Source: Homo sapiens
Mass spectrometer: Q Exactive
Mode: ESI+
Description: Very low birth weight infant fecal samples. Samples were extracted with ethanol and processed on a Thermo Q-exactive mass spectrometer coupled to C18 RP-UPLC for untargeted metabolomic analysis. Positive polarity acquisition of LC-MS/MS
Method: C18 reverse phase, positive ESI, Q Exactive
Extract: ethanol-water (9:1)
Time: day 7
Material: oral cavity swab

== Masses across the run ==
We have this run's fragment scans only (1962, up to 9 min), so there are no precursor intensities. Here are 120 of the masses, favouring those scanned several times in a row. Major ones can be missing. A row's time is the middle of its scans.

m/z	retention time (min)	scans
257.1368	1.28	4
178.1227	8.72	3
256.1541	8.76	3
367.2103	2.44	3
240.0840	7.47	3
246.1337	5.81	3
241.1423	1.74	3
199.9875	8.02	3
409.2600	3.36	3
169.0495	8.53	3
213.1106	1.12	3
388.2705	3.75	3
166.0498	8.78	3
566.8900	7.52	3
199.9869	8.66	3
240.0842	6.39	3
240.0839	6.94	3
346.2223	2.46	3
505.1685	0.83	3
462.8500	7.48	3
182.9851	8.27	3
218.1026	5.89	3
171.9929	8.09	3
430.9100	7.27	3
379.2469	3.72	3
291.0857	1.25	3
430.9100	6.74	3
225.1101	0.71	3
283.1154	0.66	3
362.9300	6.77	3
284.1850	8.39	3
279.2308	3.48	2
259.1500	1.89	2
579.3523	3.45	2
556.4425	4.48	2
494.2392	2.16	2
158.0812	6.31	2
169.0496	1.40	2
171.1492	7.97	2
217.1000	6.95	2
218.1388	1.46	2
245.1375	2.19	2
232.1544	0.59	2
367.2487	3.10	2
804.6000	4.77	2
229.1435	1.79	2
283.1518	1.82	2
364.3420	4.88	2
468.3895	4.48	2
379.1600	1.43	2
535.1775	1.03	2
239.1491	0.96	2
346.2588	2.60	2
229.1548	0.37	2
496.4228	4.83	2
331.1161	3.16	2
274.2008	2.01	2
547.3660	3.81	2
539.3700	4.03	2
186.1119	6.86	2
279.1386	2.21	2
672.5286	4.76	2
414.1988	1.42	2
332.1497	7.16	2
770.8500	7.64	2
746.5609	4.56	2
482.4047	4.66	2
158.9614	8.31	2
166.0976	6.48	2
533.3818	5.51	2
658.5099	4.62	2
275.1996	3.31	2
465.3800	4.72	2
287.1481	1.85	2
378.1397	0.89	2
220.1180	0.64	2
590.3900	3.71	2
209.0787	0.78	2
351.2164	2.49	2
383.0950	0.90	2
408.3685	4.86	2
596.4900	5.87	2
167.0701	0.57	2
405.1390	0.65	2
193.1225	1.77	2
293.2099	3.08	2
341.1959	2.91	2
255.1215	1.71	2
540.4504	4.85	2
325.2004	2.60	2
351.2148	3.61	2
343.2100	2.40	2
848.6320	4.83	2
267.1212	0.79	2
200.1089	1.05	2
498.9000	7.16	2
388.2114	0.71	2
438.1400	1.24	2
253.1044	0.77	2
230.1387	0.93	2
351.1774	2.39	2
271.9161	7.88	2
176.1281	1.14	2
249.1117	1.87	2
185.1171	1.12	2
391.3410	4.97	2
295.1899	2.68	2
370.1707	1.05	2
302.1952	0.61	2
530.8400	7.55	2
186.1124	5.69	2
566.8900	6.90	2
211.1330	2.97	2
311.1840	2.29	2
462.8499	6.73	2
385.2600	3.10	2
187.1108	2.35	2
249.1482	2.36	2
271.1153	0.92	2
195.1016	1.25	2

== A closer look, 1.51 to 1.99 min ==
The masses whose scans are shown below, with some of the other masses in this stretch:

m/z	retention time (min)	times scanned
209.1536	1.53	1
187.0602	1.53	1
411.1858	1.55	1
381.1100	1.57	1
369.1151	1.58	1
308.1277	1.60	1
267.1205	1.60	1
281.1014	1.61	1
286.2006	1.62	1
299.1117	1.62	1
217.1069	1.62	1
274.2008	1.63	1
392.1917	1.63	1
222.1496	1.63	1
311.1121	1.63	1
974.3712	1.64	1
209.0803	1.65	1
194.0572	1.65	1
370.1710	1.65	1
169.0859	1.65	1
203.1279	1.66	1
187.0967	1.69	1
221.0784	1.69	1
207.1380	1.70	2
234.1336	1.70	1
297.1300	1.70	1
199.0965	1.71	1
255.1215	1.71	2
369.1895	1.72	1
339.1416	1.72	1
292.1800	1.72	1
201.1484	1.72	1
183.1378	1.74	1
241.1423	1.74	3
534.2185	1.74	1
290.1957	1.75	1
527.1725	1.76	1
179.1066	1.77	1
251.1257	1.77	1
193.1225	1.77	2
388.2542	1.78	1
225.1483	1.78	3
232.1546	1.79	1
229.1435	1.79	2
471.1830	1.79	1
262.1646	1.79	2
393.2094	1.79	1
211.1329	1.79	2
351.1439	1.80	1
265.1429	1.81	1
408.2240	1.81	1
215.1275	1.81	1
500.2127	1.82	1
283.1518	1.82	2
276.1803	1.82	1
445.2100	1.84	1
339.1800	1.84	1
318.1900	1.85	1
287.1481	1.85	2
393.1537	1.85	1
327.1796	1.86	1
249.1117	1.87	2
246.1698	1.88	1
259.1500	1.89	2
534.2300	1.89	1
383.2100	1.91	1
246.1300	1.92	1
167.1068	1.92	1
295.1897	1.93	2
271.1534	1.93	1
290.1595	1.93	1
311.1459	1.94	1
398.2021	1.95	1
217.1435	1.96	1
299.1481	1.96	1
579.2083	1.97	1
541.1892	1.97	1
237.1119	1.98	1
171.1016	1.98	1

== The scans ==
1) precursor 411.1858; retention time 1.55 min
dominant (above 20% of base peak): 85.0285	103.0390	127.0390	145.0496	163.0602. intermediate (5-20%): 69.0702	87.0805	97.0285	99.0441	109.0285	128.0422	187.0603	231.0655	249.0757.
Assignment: C17H31O11+; most likely C17H30O11 as [M+H]+. No structure assigned. Confidence 0.95.
Peaks:
  m/z 69.0702 C5H9+
  m/z 85.0285 C4H5O2+
  m/z 87.0805 C5H11O+
  m/z 97.0285 C5H5O2+
  m/z 99.0441 C5H7O2+
  m/z 103.0390 C4H7O3+
  m/z 109.0285 C6H5O2+
  m/z 127.0390 C6H7O3+
  m/z 145.0496 C6H9O4+
  m/z 163.0602 C6H11O5+
  m/z 187.0603 C8H11O5+
Possible structures for C17H30O11 [M+H]+ (probability):
  CC(O)CC(C)OC1OC(COC(=O)CC(C)(O)CC(=O)O)C(O)C(O)C1O (in silico): 13%
  not listed: 87%

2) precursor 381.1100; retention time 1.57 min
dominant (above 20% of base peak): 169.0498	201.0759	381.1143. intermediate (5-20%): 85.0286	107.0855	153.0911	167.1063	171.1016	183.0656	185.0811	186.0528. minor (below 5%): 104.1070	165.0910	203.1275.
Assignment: Low-mass fragments fit 107.0855 C8H11+, 104.1070 C5H14NO+, 85.0286 C4H5O2+. Often a marker: 104.1070 (choline); isomers are possible. Ranked ion formulas (unconfirmed): C17H21N2O6S+ 0.14.

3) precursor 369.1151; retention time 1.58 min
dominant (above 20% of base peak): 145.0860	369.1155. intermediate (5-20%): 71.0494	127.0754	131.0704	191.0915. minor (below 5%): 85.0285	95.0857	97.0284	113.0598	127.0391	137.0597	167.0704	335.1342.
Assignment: C15H22NaO9+; most likely C15H22O9 as [M+Na]+. No structure assigned. A better scan would help confirm this. Confidence 0.72.
Peaks:
  m/z 71.0494 C4H7O+
  m/z 127.0754 C7H11O2+
  m/z 131.0704 C6H11O3+
  m/z 137.0597 C8H9O2+
  m/z 145.0860 C7H13O3+
  m/z 167.0704 C9H11O3+
  m/z 191.0915 C8H15O5+ (C7H7NaO4 lost)
  m/z 369.1155 C15H22NaO9+ (precursor)

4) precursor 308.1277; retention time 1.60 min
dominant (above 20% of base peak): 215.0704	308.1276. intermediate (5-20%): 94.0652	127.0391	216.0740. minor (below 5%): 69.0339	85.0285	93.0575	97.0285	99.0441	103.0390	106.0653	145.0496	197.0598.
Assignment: Ranked ion formulas (unconfirmed): C19H18NO3+ 0.85; C11H22N3O5S+ 0.10. The first would be C19H17NO3 as [M+H]+. Under C19H18NO3+: assigned product ions: 215.0704 C13H11O3+, 197.0598 C13H9O2+, 127.0391 C6H7O3+, 103.0390 C4H7O3+, 99.0441 C5H7O2+, 94.0652 C6H8N+, 85.0285 C4H5O2+.

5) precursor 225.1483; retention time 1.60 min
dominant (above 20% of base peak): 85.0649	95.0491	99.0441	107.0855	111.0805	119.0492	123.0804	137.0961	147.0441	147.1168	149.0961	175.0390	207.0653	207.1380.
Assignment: The ion is C13H21O3+. Confidence 0.99.
Peaks:
  m/z 85.0649 C5H9O+ (C8H12O2 lost)
  m/z 95.0491 C6H7O+ (C7H14O2 lost)
  m/z 99.0441 C5H7O2+ (C8H14O lost)
  m/z 107.0855 C8H11+ (C5H10O3 lost)
  m/z 111.0805 C7H11O+ (C6H10O2 lost)
  m/z 119.0492 C8H7O+
  m/z 137.0961 C9H13O+ (C4H8O2 lost)
  m/z 147.1168 C11H15+ (C2H6O3 lost)
  m/z 149.0961 C10H13O+ (C3H8O2 lost)
  m/z 207.1380 C13H19O2+ (H2O lost)

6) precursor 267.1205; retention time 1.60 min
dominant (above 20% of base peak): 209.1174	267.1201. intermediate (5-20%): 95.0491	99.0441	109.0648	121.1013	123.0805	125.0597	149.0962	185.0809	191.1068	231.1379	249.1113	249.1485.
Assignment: C12H20NaO5+; most likely C12H20O5 as [M+Na]+. No structure assigned. Confidence 0.85.
Peaks:
  m/z 95.0491 C6H7O+ (C6H13NaO4 lost)
  m/z 99.0441 C5H7O2+ (C7H13NaO3 lost)
  m/z 109.0648 C7H9O+ (C5H11NaO4 lost)
  m/z 125.0597 C7H9O2+ (C5H11NaO3 lost)
  m/z 149.0962 C10H13O+
  m/z 185.0809 C9H13O4+ (C3H7NaO lost)
  m/z 191.1068 C12H15O2+
  m/z 209.1174 C12H17O3+
  m/z 249.1113 C12H18NaO4+ (H2O lost)
  m/z 267.1201 C12H20NaO5+ (precursor)

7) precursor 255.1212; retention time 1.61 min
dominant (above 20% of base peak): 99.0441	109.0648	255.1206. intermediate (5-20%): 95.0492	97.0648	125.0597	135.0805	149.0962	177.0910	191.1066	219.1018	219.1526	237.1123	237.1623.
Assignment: C11H20NaO5+; most likely C11H20O5 as [M+Na]+. No structure assigned. A better scan would help confirm this. Confidence 0.75.
Peaks:
  m/z 95.0492 C6H7O+
  m/z 97.0648 C6H9O+ (C5H11NaO4 lost)
  m/z 99.0441 C5H7O2+ (C6H13NaO3 lost)
  m/z 109.0648 C7H9O+
  m/z 125.0597 C7H9O2+
  m/z 149.0962 C10H13O+
  m/z 177.0910 C11H13O2+
  m/z 255.1206 C11H20NaO5+ (precursor)

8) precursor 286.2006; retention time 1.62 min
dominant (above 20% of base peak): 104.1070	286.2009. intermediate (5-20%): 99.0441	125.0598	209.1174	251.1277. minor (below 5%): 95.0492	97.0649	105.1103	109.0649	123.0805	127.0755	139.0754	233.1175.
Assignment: C15H28NO4+; most likely C15H28NO4 as [M]+. No structure assigned. Confidence 0.76.
Peaks:
  m/z 95.0492 C6H7O+ (C9H21NO3 lost)
  m/z 97.0649 C6H9O+ (C9H19NO3 lost)
  m/z 99.0441 C5H7O2+ (C10H21NO2 lost)
  m/z 104.1070 C5H14NO+ (C10H14O3 lost)
  m/z 109.0649 C7H9O+ (C8H19NO3 lost)
  m/z 125.0598 C7H9O2+ (C8H19NO2 lost)
  m/z 127.0755 C7H11O2+ (C8H17NO2 lost)
  m/z 139.0754 C8H11O2+ (C7H17NO2 lost)
  m/z 209.1174 C12H17O3+
  m/z 286.2009 C15H28NO4+ (precursor)

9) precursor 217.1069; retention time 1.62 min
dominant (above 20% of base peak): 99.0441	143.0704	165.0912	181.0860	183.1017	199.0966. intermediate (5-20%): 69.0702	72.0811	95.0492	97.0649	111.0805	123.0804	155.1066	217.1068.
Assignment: C10H17O5+; most likely C10H16O5 as [M+H]+. No structure assigned. A better scan would help confirm this. Confidence 0.72.
Peaks:
  m/z 69.0702 C5H9+ (C5H8O5 lost)
  m/z 95.0492 C6H7O+ (C4H10O4 lost)
  m/z 97.0649 C6H9O+ (C4H8O4 lost)
  m/z 99.0441 C5H7O2+ (C5H10O3 lost)
  m/z 111.0805 C7H11O+ (C3H6O4 lost)
  m/z 143.0704 C7H11O3+ (C3H6O2 lost)
  m/z 155.1066 C9H15O2+ (CH2O3 lost)
  m/z 181.0860 C10H13O3+ (2 H2O lost)
  m/z 199.0966 C10H15O4+ (H2O lost)
  m/z 217.1068 C10H17O5+ (precursor)

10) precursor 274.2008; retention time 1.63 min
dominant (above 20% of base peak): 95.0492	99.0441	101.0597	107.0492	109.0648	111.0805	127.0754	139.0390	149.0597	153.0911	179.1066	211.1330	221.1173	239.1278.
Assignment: Ion formula probably C14H28NO4+. A better scan would help confirm this. Confidence 0.78.
Peaks:
  m/z 95.0492 C6H7O+
  m/z 99.0441 C5H7O2+ (C9H21NO2 lost)
  m/z 101.0597 C5H9O2+ (C9H19NO2 lost)
  m/z 107.0492 C7H7O+
  m/z 109.0648 C7H9O+
  m/z 111.0805 C7H11O+ (C7H17NO3 lost)
  m/z 127.0754 C7H11O2+ (C7H17NO2 lost)
  m/z 139.0390 C7H7O3+
  m/z 149.0597 C9H9O2+
  m/z 179.1066 C11H15O2+
  m/z 211.1330 C12H19O3+

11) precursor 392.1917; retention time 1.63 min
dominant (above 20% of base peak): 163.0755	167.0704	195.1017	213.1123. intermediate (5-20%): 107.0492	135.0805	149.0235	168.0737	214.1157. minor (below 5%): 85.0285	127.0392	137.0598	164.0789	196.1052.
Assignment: [M+NH4]+ of C17H26O9; a weak lead is Dihydrosyringin, COc1cc(CCCO)cc(OC)c1OC1OC(CO)C(O)C(O)C1O or something close to it. Confidence 0.62. Likely class: Organooxygen compounds.
Peaks:
  m/z 85.0285 C4H5O2+
  m/z 107.0492 C7H7O+
  m/z 149.0235 C8H5O3+
  m/z 163.0755 C10H11O2+
  m/z 167.0704 C9H11O3+
  m/z 195.1017 C11H15O3+ (C6H15NO6 lost)
  m/z 213.1123 C11H17O4+ (C6H13NO5 lost)

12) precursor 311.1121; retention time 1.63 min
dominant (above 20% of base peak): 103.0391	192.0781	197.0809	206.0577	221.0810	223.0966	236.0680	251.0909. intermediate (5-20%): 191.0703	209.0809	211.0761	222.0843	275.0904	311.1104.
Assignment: The ion is C15H19O7+. Confidence 0.99.
Peaks:
  m/z 103.0391 C4H7O3+
  m/z 191.0703 C11H11O3+ (C4H8O4 lost)
  m/z 192.0781 C11H12O3+•
  m/z 197.0809 C10H13O4+ (C5H6O3 lost)
  m/z 206.0577 C11H10O4+•
  m/z 209.0809 C11H13O4+ (C4H6O3 lost)
  m/z 211.0761 C14H11O2+
  m/z 221.0810 C12H13O4+ (C3H6O3 lost)
  m/z 223.0966 C12H15O4+ (C3H4O3 lost)
  m/z 236.0680 C12H12O5+•
  m/z 251.0909 C13H15O5+ (C2H4O2 lost)
  m/z 275.0904 C15H15O5+ (2 H2O lost)
  m/z 311.1104 C15H19O7+ (precursor)

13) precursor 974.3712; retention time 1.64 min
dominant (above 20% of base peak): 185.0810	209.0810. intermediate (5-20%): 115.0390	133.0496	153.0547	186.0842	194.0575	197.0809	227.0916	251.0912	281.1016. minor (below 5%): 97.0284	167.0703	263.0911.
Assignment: Ion formula probably C40H64NO26+. Confidence 0.67.
Peaks:
  m/z 97.0284 C5H5O2+
  m/z 115.0390 C5H7O3+
  m/z 133.0496 C5H9O4+
  m/z 153.0547 C8H9O3+
  m/z 167.0703 C9H11O3+
  m/z 185.0810 C9H13O4+
  m/z 197.0809 C10H13O4+
  m/z 209.0810 C11H13O4+
  m/z 227.0916 C11H15O5+
  m/z 251.0912 C13H15O5+
  m/z 263.0911 C14H15O5+
  m/z 281.1016 C14H17O6+

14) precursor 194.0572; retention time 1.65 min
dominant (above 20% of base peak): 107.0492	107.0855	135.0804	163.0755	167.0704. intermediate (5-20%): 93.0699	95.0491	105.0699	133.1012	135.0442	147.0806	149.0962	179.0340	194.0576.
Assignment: No confident match or formula.

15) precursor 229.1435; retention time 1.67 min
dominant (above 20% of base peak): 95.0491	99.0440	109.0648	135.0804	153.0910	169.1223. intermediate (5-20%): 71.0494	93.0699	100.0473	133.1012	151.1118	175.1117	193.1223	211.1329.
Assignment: C12H21O4+; most likely C12H20O4 as [M+H]+. No structure assigned. Confidence 0.96.
Peaks:
  m/z 71.0494 C4H7O+ (C8H14O3 lost)
  m/z 93.0699 C7H9+ (C5H12O4 lost)
  m/z 95.0491 C6H7O+ (C6H14O3 lost)
  m/z 99.0440 C5H7O2+ (C7H14O2 lost)
  m/z 109.0648 C7H9O+ (C5H12O3 lost)
  m/z 151.1118 C10H15O+ (C2H6O3 lost)
  m/z 153.0910 C9H13O2+ (C3H8O2 lost)
  m/z 169.1223 C10H17O2+ (C2H4O2 lost)
  m/z 175.1117 C12H15O+ (3 H2O lost)
  m/z 193.1223 C12H17O2+ (2 H2O lost)
  m/z 211.1329 C12H19O3+ (H2O lost)

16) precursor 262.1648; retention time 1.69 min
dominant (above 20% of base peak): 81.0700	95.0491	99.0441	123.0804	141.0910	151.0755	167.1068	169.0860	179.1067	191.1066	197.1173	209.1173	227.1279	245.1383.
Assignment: C12H24NO5+; most likely C12H20O5 as [M+NH4]+. No structure assigned. Confidence 0.97.
Peaks:
  m/z 81.0700 C6H9+ (C6H15NO5 lost)
  m/z 95.0491 C6H7O+
  m/z 99.0441 C5H7O2+ (C7H17NO3 lost)
  m/z 141.0910 C8H13O2+ (C4H11NO3 lost)
  m/z 151.0755 C9H11O2+
  m/z 167.1068 C10H15O2+
  m/z 169.0860 C9H13O3+
  m/z 179.1067 C11H15O2+
  m/z 191.1066 C12H15O2+
  m/z 197.1173 C11H17O3+
  m/z 209.1173 C12H17O3+ (2 H2O + NH3 lost)
  m/z 227.1279 C12H19O4+ (H2O + NH3 lost)
  m/z 245.1383 C12H21O5+ (NH3 lost)

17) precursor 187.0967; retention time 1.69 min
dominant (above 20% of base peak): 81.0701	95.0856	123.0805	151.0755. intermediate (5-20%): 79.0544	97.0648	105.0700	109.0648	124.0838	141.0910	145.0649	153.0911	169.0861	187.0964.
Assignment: Level 3: related to the [M+H]+ ion of Azelaic acid, O=C(O)CCCCCCCC(=O)O, with -H2 (-2.0157 Da). 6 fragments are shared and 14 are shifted. So [M+H]+ of C9H14O4. Treat the relationship as a lead only.
Peaks:
  m/z 79.0544 C6H7+ (C3H8O4 lost)
  m/z 81.0701 C6H9+ (C3H6O4 lost)
  m/z 95.0856 C7H11+ (C2H4O4 lost)
  m/z 105.0700 C8H9+
  m/z 109.0648 C7H9O+ (C2H6O3 lost)
  m/z 141.0910 C8H13O2+ (CH2O2 lost)
  m/z 151.0755 C9H11O2+ (2 H2O lost)
  m/z 169.0861 C9H13O3+ (H2O lost)
  m/z 187.0964 C9H15O4+ (precursor)

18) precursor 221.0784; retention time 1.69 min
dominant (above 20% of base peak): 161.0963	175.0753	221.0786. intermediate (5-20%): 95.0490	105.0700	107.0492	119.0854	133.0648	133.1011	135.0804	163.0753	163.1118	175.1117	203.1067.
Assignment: C10H14NaO4+; most likely C10H14O4 as [M+Na]+. No structure assigned. A better scan would help confirm this. Confidence 0.84.
Peaks:
  m/z 95.0490 C6H7O+ (C4H7NaO3 lost)
  m/z 105.0700 C8H9+ (C2H5NaO4 lost)
  m/z 107.0492 C7H7O+ (C3H7NaO3 lost)
  m/z 119.0854 C9H11+ (CH3NaO4 lost)
  m/z 133.0648 C9H9O+
  m/z 163.0753 C10H11O2+
  m/z 221.0786 C10H14NaO4+ (precursor)

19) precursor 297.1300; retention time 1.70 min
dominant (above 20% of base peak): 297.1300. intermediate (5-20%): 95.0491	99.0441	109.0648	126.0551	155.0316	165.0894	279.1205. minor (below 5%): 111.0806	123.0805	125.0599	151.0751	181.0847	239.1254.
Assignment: C13H22NaO6+; most likely C13H22O6 as [M+Na]+. No structure assigned. Confidence 0.84.
Peaks:
  m/z 95.0491 C6H7O+
  m/z 99.0441 C5H7O2+ (C8H15NaO4 lost)
  m/z 109.0648 C7H9O+ (C6H13NaO5 lost)
  m/z 111.0806 C7H11O+ (C6H11NaO5 lost)
  m/z 125.0599 C7H9O2+ (C6H13NaO4 lost)
  m/z 151.0751 C9H11O2+
  m/z 155.0316 C5H8NaO4+ (C8H14O2 lost)
  m/z 165.0894 C8H14NaO2+ (C5H8O4 lost)
  m/z 239.1254 C11H20NaO4+ (C2H2O2 lost)
  m/z 279.1205 C13H20NaO5+ (H2O lost)
  m/z 297.1300 C13H22NaO6+ (precursor)

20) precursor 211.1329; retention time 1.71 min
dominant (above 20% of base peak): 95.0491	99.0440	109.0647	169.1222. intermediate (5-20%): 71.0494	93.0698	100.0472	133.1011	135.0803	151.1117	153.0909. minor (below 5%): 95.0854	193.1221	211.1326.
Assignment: Comes out with scan 15, and the two masses fit one molecule, C12H20O4, as [M+H]+ there and [M+H-H2O]+ here. The ion is then C12H19O3+.
Peaks:
  m/z 71.0494 C4H7O+ (C8H12O2 lost)
  m/z 93.0698 C7H9+ (C5H10O3 lost)
  m/z 95.0491 C6H7O+ (C6H12O2 lost)
  m/z 99.0440 C5H7O2+ (C7H12O lost)
  m/z 109.0647 C7H9O+ (C5H10O2 lost)
  m/z 151.1117 C10H15O+ (C2H4O2 lost)
  m/z 153.0909 C9H13O2+ (C3H6O lost)
  m/z 169.1222 C10H17O2+ (C2H2O lost)
  m/z 211.1326 C12H19O3+ (precursor)

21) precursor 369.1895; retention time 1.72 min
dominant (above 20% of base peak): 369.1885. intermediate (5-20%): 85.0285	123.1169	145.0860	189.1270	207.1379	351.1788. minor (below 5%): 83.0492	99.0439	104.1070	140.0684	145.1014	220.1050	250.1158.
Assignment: The ion is C19H29O7+. A better scan would help confirm this. Confidence 0.94.
Peaks:
  m/z 83.0492 C5H7O+
  m/z 85.0285 C4H5O2+
  m/z 99.0439 C5H7O2+
  m/z 123.1169 C9H15+
  m/z 145.0860 C7H13O3+
  m/z 145.1014 C11H13+
  m/z 189.1270 C13H17O+ (C6H12O6 lost)
  m/z 207.1379 C13H19O2+ (C6H10O5 lost)
  m/z 351.1788 C19H27O6+ (H2O lost)
  m/z 369.1885 C19H29O7+ (precursor)

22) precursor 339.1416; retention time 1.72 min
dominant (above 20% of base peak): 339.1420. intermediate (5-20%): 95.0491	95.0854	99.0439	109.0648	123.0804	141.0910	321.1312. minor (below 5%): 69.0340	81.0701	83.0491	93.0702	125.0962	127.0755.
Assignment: Ion formula probably C15H24NaO7+. A better scan would help confirm this. Confidence 0.78.
Peaks:
  m/z 69.0340 C4H5O+
  m/z 81.0701 C6H9+
  m/z 83.0491 C5H7O+
  m/z 93.0702 C7H9+
  m/z 95.0491 C6H7O+
  m/z 95.0854 C7H11+
  m/z 99.0439 C5H7O2+
  m/z 109.0648 C7H9O+
  m/z 127.0755 C7H11O2+
  m/z 141.0910 C8H13O2+ (C7H11NaO5 lost)
  m/z 321.1312 C15H22NaO6+ (H2O lost)
  m/z 339.1420 C15H24NaO7+ (precursor)

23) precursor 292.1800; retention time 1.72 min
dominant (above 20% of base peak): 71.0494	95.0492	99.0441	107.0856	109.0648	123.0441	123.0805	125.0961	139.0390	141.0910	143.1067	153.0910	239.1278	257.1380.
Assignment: Low-mass fragments fit 107.0856 C8H11+.

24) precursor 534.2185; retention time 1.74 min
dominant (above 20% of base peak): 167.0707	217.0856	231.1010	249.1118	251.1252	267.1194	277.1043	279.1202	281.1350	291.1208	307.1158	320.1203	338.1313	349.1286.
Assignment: Ion formula probably C23H36NO13+. A better scan would help confirm this. Confidence 0.82.
Peaks:
  m/z 167.0707 C9H11O3+
  m/z 217.0856 C13H13O3+
  m/z 231.1010 C14H15O3+
  m/z 249.1118 C14H17O4+
  m/z 291.1208 C16H19O5+
  m/z 307.1158 C16H19O6+
  m/z 320.1203 C9H22NO11+

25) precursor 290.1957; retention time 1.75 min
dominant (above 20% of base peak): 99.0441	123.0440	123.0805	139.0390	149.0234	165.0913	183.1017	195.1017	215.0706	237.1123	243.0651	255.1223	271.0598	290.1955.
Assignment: Ion formula probably C14H28NO5+. A better scan would help confirm this. Confidence 0.75.
Peaks:
  m/z 99.0441 C5H7O2+ (C9H21NO3 lost)
  m/z 123.0440 C7H7O2+
  m/z 139.0390 C7H7O3+
  m/z 195.1017 C11H15O3+
  m/z 290.1955 C14H28NO5+ (precursor)

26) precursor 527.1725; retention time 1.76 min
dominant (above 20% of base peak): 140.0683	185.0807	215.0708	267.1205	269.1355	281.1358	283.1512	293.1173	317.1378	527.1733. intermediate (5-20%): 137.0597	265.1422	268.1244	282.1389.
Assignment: Ion formula probably C22H32NaO13+. Confidence 0.67.
Peaks:
  m/z 137.0597 C8H9O2+
  m/z 185.0807 C9H13O4+
  m/z 215.0708 C13H11O3+
  m/z 267.1205 C12H20NaO5+
  m/z 269.1355 C12H22NaO5+
  m/z 281.1358 C13H22NaO5+
  m/z 283.1512 C13H24NaO5+
  m/z 293.1173 C19H17O3+
  m/z 527.1733 C22H32NaO13+ (precursor)

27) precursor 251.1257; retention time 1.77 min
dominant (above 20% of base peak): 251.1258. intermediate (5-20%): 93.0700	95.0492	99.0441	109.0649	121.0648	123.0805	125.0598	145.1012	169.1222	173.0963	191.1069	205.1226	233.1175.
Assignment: Appears at about the same time as scan 15, and the two masses fit one molecule, C12H20O4, as [M+H]+ there and [M+Na]+ here. So this ion is probably C12H20NaO4+.
Peaks:
  m/z 93.0700 C7H9+ (C5H11NaO4 lost)
  m/z 95.0492 C6H7O+ (C6H13NaO3 lost)
  m/z 99.0441 C5H7O2+ (C7H13NaO2 lost)
  m/z 109.0649 C7H9O+ (C5H11NaO3 lost)
  m/z 121.0648 C8H9O+
  m/z 125.0598 C7H9O2+ (C5H11NaO2 lost)
  m/z 145.1012 C11H13+
  m/z 169.1222 C10H17O2+ (C2H3NaO2 lost)
  m/z 173.0963 C12H13O+
  m/z 191.1069 C12H15O2+
  m/z 251.1258 C12H20NaO4+ (precursor)

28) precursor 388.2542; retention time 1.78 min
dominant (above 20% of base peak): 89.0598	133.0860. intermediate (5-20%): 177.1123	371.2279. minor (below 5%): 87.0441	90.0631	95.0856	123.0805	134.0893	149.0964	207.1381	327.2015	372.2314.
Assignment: Likely Octaethylene glycol, OCCOCCOCCOCCOCCOCCOCCOCCO (C16H34O9, [M+NH4]+). Confidence 0.89.
Peaks:
  m/z 87.0441 C4H7O2+
  m/z 89.0598 C4H9O2+
  m/z 95.0856 C7H11+
  m/z 177.1123 C8H17O4+
  m/z 371.2279 C16H35O9+ (NH3 lost)
Possible structures for C16H34O9 [M+NH4]+ (probability):
  Octaethylene glycol, OCCOCCOCCOCCOCCOCCOCCOCCO: 89%
  not listed: 11%

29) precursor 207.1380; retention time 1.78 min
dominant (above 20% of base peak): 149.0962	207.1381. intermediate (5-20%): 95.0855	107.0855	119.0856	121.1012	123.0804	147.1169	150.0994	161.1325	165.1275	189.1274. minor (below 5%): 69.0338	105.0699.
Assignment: The ion is C13H19O2+. Confidence 1.00.
Peaks:
  m/z 95.0855 C7H11+ (C6H8O2 lost)
  m/z 105.0699 C8H9+ (C5H10O2 lost)
  m/z 107.0855 C8H11+ (C5H8O2 lost)
  m/z 119.0856 C9H11+ (C4H8O2 lost)
  m/z 147.1169 C11H15+ (C2H4O2 lost)
  m/z 149.0962 C10H13O+ (C3H6O lost)
  m/z 161.1325 C12H17+ (CH2O2 lost)
  m/z 165.1275 C11H17O+ (C2H2O lost)
  m/z 189.1274 C13H17O+ (H2O lost)
  m/z 207.1381 C13H19O2+ (precursor)

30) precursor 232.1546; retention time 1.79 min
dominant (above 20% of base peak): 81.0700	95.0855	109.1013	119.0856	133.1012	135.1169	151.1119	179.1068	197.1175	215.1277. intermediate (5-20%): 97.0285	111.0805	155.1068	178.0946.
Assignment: The ion is C11H22NO4+. Confidence 1.00.
Peaks:
  m/z 81.0700 C6H9+ (C5H13NO4 lost)
  m/z 95.0855 C7H11+ (C4H11NO4 lost)
  m/z 97.0285 C5H5O2+
  m/z 109.1013 C8H13+ (C3H9NO4 lost)
  m/z 111.0805 C7H11O+ (C4H11NO3 lost)
  m/z 119.0856 C9H11+
  m/z 135.1169 C10H15+
  m/z 151.1119 C10H15O+
  m/z 155.1068 C9H15O2+ (C2H7NO2 lost)
  m/z 179.1068 C11H15O2+ (2 H2O + NH3 lost)
  m/z 197.1175 C11H17O3+ (H2O + NH3 lost)
  m/z 215.1277 C11H19O4+ (NH3 lost)

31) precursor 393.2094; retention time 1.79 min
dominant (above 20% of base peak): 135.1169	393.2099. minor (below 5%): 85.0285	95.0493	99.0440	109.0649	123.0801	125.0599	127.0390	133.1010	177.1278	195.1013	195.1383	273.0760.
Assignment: Appears at about the same time as scan 28, and the two masses fit one molecule, C16H34O9, as [M+NH4]+ there and [M+Na]+ here. Likely Octaethylene glycol, OCCOCCOCCOCCOCCOCCOCCOCCO (C16H34O9, [M+Na]+). Confidence 0.81. Likely class: Organooxygen compounds. Another ion of the same compound would help confirm this.
Peaks:
  m/z 85.0285 C4H5O2+
  m/z 95.0493 C6H7O+
  m/z 99.0440 C5H7O2+
  m/z 109.0649 C7H9O+
  m/z 125.0599 C7H9O2+
  m/z 127.0390 C6H7O3+
  m/z 135.1169 C10H15+
  m/z 177.1278 C12H17O+
  m/z 195.1013 C11H15O3+
  m/z 195.1383 C12H19O2+
  m/z 393.2099 C16H34NaO9+ (precursor)

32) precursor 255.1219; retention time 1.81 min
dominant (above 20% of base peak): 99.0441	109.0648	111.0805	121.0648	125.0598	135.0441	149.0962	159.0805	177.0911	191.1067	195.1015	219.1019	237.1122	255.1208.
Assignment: The ion is C13H19O5+. Confidence 1.00.
Peaks:
  m/z 99.0441 C5H7O2+ (C8H12O3 lost)
  m/z 109.0648 C7H9O+ (C6H10O4 lost)
  m/z 111.0805 C7H11O+ (C6H8O4 lost)
  m/z 121.0648 C8H9O+ (C5H10O4 lost)
  m/z 125.0598 C7H9O2+ (C6H10O3 lost)
  m/z 135.0441 C8H7O2+ (C5H12O3 lost)
  m/z 149.0962 C10H13O+ (C3H6O4 lost)
  m/z 159.0805 C11H11O+
  m/z 177.0911 C11H13O2+ (C2H6O3 lost)
  m/z 191.1067 C12H15O2+ (CH2O2 + H2O lost)
  m/z 195.1015 C11H15O3+ (C2H4O2 lost)
  m/z 219.1019 C13H15O3+ (2 H2O lost)
  m/z 237.1122 C13H17O4+ (H2O lost)
  m/z 255.1208 C13H19O5+ (precursor)

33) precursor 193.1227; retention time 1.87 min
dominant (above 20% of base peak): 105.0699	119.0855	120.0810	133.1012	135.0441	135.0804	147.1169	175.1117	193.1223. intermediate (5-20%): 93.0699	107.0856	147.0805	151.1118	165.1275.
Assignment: Elutes with scan 15, and together they fit one molecule, C12H20O4, as [M+H]+ there and [M+H-2H2O]+ here. That would make the ion C12H17O2+.
Peaks:
  m/z 93.0699 C7H9+ (C5H8O2 lost)
  m/z 105.0699 C8H9+ (C4H8O2 lost)
  m/z 107.0856 C8H11+ (C4H6O2 lost)
  m/z 119.0855 C9H11+ (C3H6O2 lost)
  m/z 135.0441 C8H7O2+ (C4H10 lost)
  m/z 147.0805 C10H11O+ (C2H6O lost)
  m/z 147.1169 C11H15+ (CH2O2 lost)
  m/z 151.1118 C10H15O+ (C2H2O lost)
  m/z 165.1275 C11H17O+ (CO lost)
  m/z 175.1117 C12H15O+ (H2O lost)
  m/z 193.1223 C12H17O2+ (precursor)

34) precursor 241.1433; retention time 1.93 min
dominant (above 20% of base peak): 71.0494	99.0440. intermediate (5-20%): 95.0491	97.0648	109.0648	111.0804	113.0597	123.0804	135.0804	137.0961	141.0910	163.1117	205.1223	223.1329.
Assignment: The ion is C13H21O4+. Confidence 0.99.
Peaks:
  m/z 71.0494 C4H7O+ (C9H14O3 lost)
  m/z 95.0491 C6H7O+ (C7H14O3 lost)
  m/z 97.0648 C6H9O+ (C7H12O3 lost)
  m/z 99.0440 C5H7O2+ (C8H14O2 lost)
  m/z 109.0648 C7H9O+ (C6H12O3 lost)
  m/z 111.0804 C7H11O+ (C6H10O3 lost)
  m/z 113.0597 C6H9O2+ (C7H12O2 lost)
  m/z 137.0961 C9H13O+ (C4H8O3 lost)
  m/z 141.0910 C8H13O2+ (C5H8O2 lost)
  m/z 163.1117 C11H15O+ (C2H6O3 lost)
  m/z 205.1223 C13H17O2+ (2 H2O lost)
  m/z 223.1329 C13H19O3+ (H2O lost)
Possible structures for C13H20O4 [M+H]+ (probability):
  tridecane-2,5,8,11-tetrone, CCC(=O)CCC(=O)CCC(=O)CCC(C)=O: 10%
  tridecane-2,5,8,12-tetrone, CC(=O)CCCC(=O)CCC(=O)CCC(C)=O: 6%
  tridecane-2,5,9,12-tetrone, CC(=O)CCC(=O)CCCC(=O)CCC(C)=O: 6%
  not listed: 78%

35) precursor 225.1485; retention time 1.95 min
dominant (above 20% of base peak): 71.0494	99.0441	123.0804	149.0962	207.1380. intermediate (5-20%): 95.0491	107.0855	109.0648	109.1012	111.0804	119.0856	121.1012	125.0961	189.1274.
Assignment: The ion is C13H21O3+. Confidence 1.00.
Peaks:
  m/z 71.0494 C4H7O+ (C9H14O2 lost)
  m/z 95.0491 C6H7O+ (C7H14O2 lost)
  m/z 99.0441 C5H7O2+ (C8H14O lost)
  m/z 107.0855 C8H11+ (C5H10O3 lost)
  m/z 109.0648 C7H9O+ (C6H12O2 lost)
  m/z 109.1012 C8H13+ (C5H8O3 lost)
  m/z 111.0804 C7H11O+ (C6H10O2 lost)
  m/z 119.0856 C9H11+ (C4H10O3 lost)
  m/z 149.0962 C10H13O+ (C3H8O2 lost)
  m/z 189.1274 C13H17O+ (2 H2O lost)
  m/z 207.1380 C13H19O2+ (H2O lost)

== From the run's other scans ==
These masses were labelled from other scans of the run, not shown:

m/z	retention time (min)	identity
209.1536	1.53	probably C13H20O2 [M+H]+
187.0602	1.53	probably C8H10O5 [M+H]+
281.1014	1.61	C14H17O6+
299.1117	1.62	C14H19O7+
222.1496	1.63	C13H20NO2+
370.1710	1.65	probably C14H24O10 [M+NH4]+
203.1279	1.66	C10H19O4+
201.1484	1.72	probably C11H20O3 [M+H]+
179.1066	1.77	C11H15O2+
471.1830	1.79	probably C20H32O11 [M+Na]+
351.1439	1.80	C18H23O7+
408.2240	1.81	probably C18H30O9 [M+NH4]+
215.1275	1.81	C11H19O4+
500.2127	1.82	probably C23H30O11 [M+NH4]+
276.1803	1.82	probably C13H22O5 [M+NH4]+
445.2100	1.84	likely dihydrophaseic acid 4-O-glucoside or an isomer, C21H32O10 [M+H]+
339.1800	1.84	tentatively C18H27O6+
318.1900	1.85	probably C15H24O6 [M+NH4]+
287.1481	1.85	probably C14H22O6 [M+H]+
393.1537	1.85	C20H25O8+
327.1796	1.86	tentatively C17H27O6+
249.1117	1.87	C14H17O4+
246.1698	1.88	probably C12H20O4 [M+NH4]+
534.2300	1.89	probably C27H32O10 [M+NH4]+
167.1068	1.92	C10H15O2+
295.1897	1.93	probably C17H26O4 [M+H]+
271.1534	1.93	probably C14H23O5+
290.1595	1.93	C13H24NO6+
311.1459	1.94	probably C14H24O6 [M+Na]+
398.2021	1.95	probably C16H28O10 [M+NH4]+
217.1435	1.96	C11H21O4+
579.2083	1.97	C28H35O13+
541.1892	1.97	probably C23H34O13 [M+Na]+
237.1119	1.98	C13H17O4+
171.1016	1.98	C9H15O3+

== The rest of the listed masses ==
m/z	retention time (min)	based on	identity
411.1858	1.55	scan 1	probably C17H30O11 [M+H]+
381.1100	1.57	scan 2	unassigned
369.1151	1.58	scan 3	probably C15H22O9 [M+Na]+
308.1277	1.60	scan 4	unassigned
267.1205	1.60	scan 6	probably C12H20O5 [M+Na]+
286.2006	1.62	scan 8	probably C15H28NO4 [M]+
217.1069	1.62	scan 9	probably C10H16O5 [M+H]+
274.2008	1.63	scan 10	tentatively C14H28NO4+
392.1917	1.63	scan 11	tentatively Dihydrosyringin or an isomer, C17H26O9 [M+NH4]+
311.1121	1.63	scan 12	C15H19O7+
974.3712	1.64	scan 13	tentatively C40H64NO26+
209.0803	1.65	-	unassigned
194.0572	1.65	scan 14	unassigned
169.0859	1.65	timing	probably [M+H-H2O]+ of the molecule that gives 187.0967 (C9H14O4)
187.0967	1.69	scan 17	probably C9H14O4 [M+H]+
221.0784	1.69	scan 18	probably C10H14O4 [M+Na]+
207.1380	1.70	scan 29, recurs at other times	C13H19O2+ (perhaps background, or a peak's tail)
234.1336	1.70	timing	probably [M+NH4]+ of the molecule that gives 217.1069 (C10H16O5)
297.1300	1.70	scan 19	probably C13H22O6 [M+Na]+
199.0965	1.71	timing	probably [M+H]+ of the molecule that gives 221.0784 (C10H14O4)
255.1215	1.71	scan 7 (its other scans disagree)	probably C11H20O5 [M+Na]+
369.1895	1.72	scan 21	probably C19H29O7+
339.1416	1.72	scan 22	tentatively C15H24NaO7+
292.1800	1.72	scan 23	unassigned
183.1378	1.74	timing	probably [M+H-H2O]+ of the molecule that gives 201.1484 (C11H20O3)
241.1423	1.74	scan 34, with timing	probably [M+H-H2O]+ of the molecule that gives 276.1803 (C13H22O5)
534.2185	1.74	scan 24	tentatively C23H36NO13+
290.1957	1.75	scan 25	tentatively C14H28NO5+
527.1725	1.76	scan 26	tentatively C22H32NaO13+
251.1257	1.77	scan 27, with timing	probably [M+Na]+ of the molecule that gives 229.1435 (C12H20O4)
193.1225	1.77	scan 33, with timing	probably [M+H-2H2O]+ of the molecule that gives 229.1435 (C12H20O4)
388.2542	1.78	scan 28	likely Octaethylene glycol, C16H34O9 [M+NH4]+, usually a lab contaminant
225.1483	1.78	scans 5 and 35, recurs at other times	C13H21O3+ (perhaps background, or a peak's tail)
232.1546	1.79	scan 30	C11H22NO4+
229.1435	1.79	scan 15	probably C12H20O4 [M+H]+
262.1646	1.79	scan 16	probably C12H20O5 [M+NH4]+
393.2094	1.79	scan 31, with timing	probably [M+Na]+ of the molecule that gives 388.2542 (likely Octaethylene glycol), usually a lab contaminant
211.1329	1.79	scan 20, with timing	probably [M+H-H2O]+ of the molecule that gives 229.1435 (C12H20O4)
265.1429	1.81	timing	probably [M+H-2H2O]+ of the molecule that gives 318.1900 (C15H24O6)
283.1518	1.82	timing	probably [M+H-H2O]+ of the molecule that gives 318.1900 (C15H24O6)
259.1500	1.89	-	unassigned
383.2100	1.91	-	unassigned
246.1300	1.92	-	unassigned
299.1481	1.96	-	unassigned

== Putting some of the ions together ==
- At 1.62 min, 2 masses probably come from one molecule, C10H16O5: 217.1069 [M+H]+ and 234.1336 [M+NH4]+.
- At 1.69 min, 2 masses probably come from one molecule, C9H14O4: 187.0967 [M+H]+ and 169.0859 [M+H-H2O]+.
- At 1.69 min, 2 masses probably come from one molecule, C10H14O4: 221.0784 [M+Na]+ and 199.0965 [M+H]+.
- At 1.72 min, 2 masses probably come from one molecule, C11H20O3: 201.1484 [M+H]+ and 183.1378 [M+H-H2O]+.
- At 1.78 min, 2 masses probably come from one molecule, likely Octaethylene glycol (C16H34O9), usually a lab contaminant: 388.2542 [M+NH4]+ and 393.2094 [M+Na]+.
- At 1.79 min, 4 masses probably come from one molecule, C12H20O4: 229.1435 [M+H]+, 251.1257 [M+Na]+, 211.1329 [M+H-H2O]+ and 193.1225 [M+H-2H2O]+.
- At 1.82 min, 2 masses probably come from one molecule, C13H22O5: 276.1803 [M+NH4]+ and 241.1423 [M+H-H2O]+.
- At 1.85 min, 3 masses probably come from one molecule, C15H24O6: 318.1900 [M+NH4]+, 283.1518 [M+H-H2O]+ and 265.1429 [M+H-2H2O]+.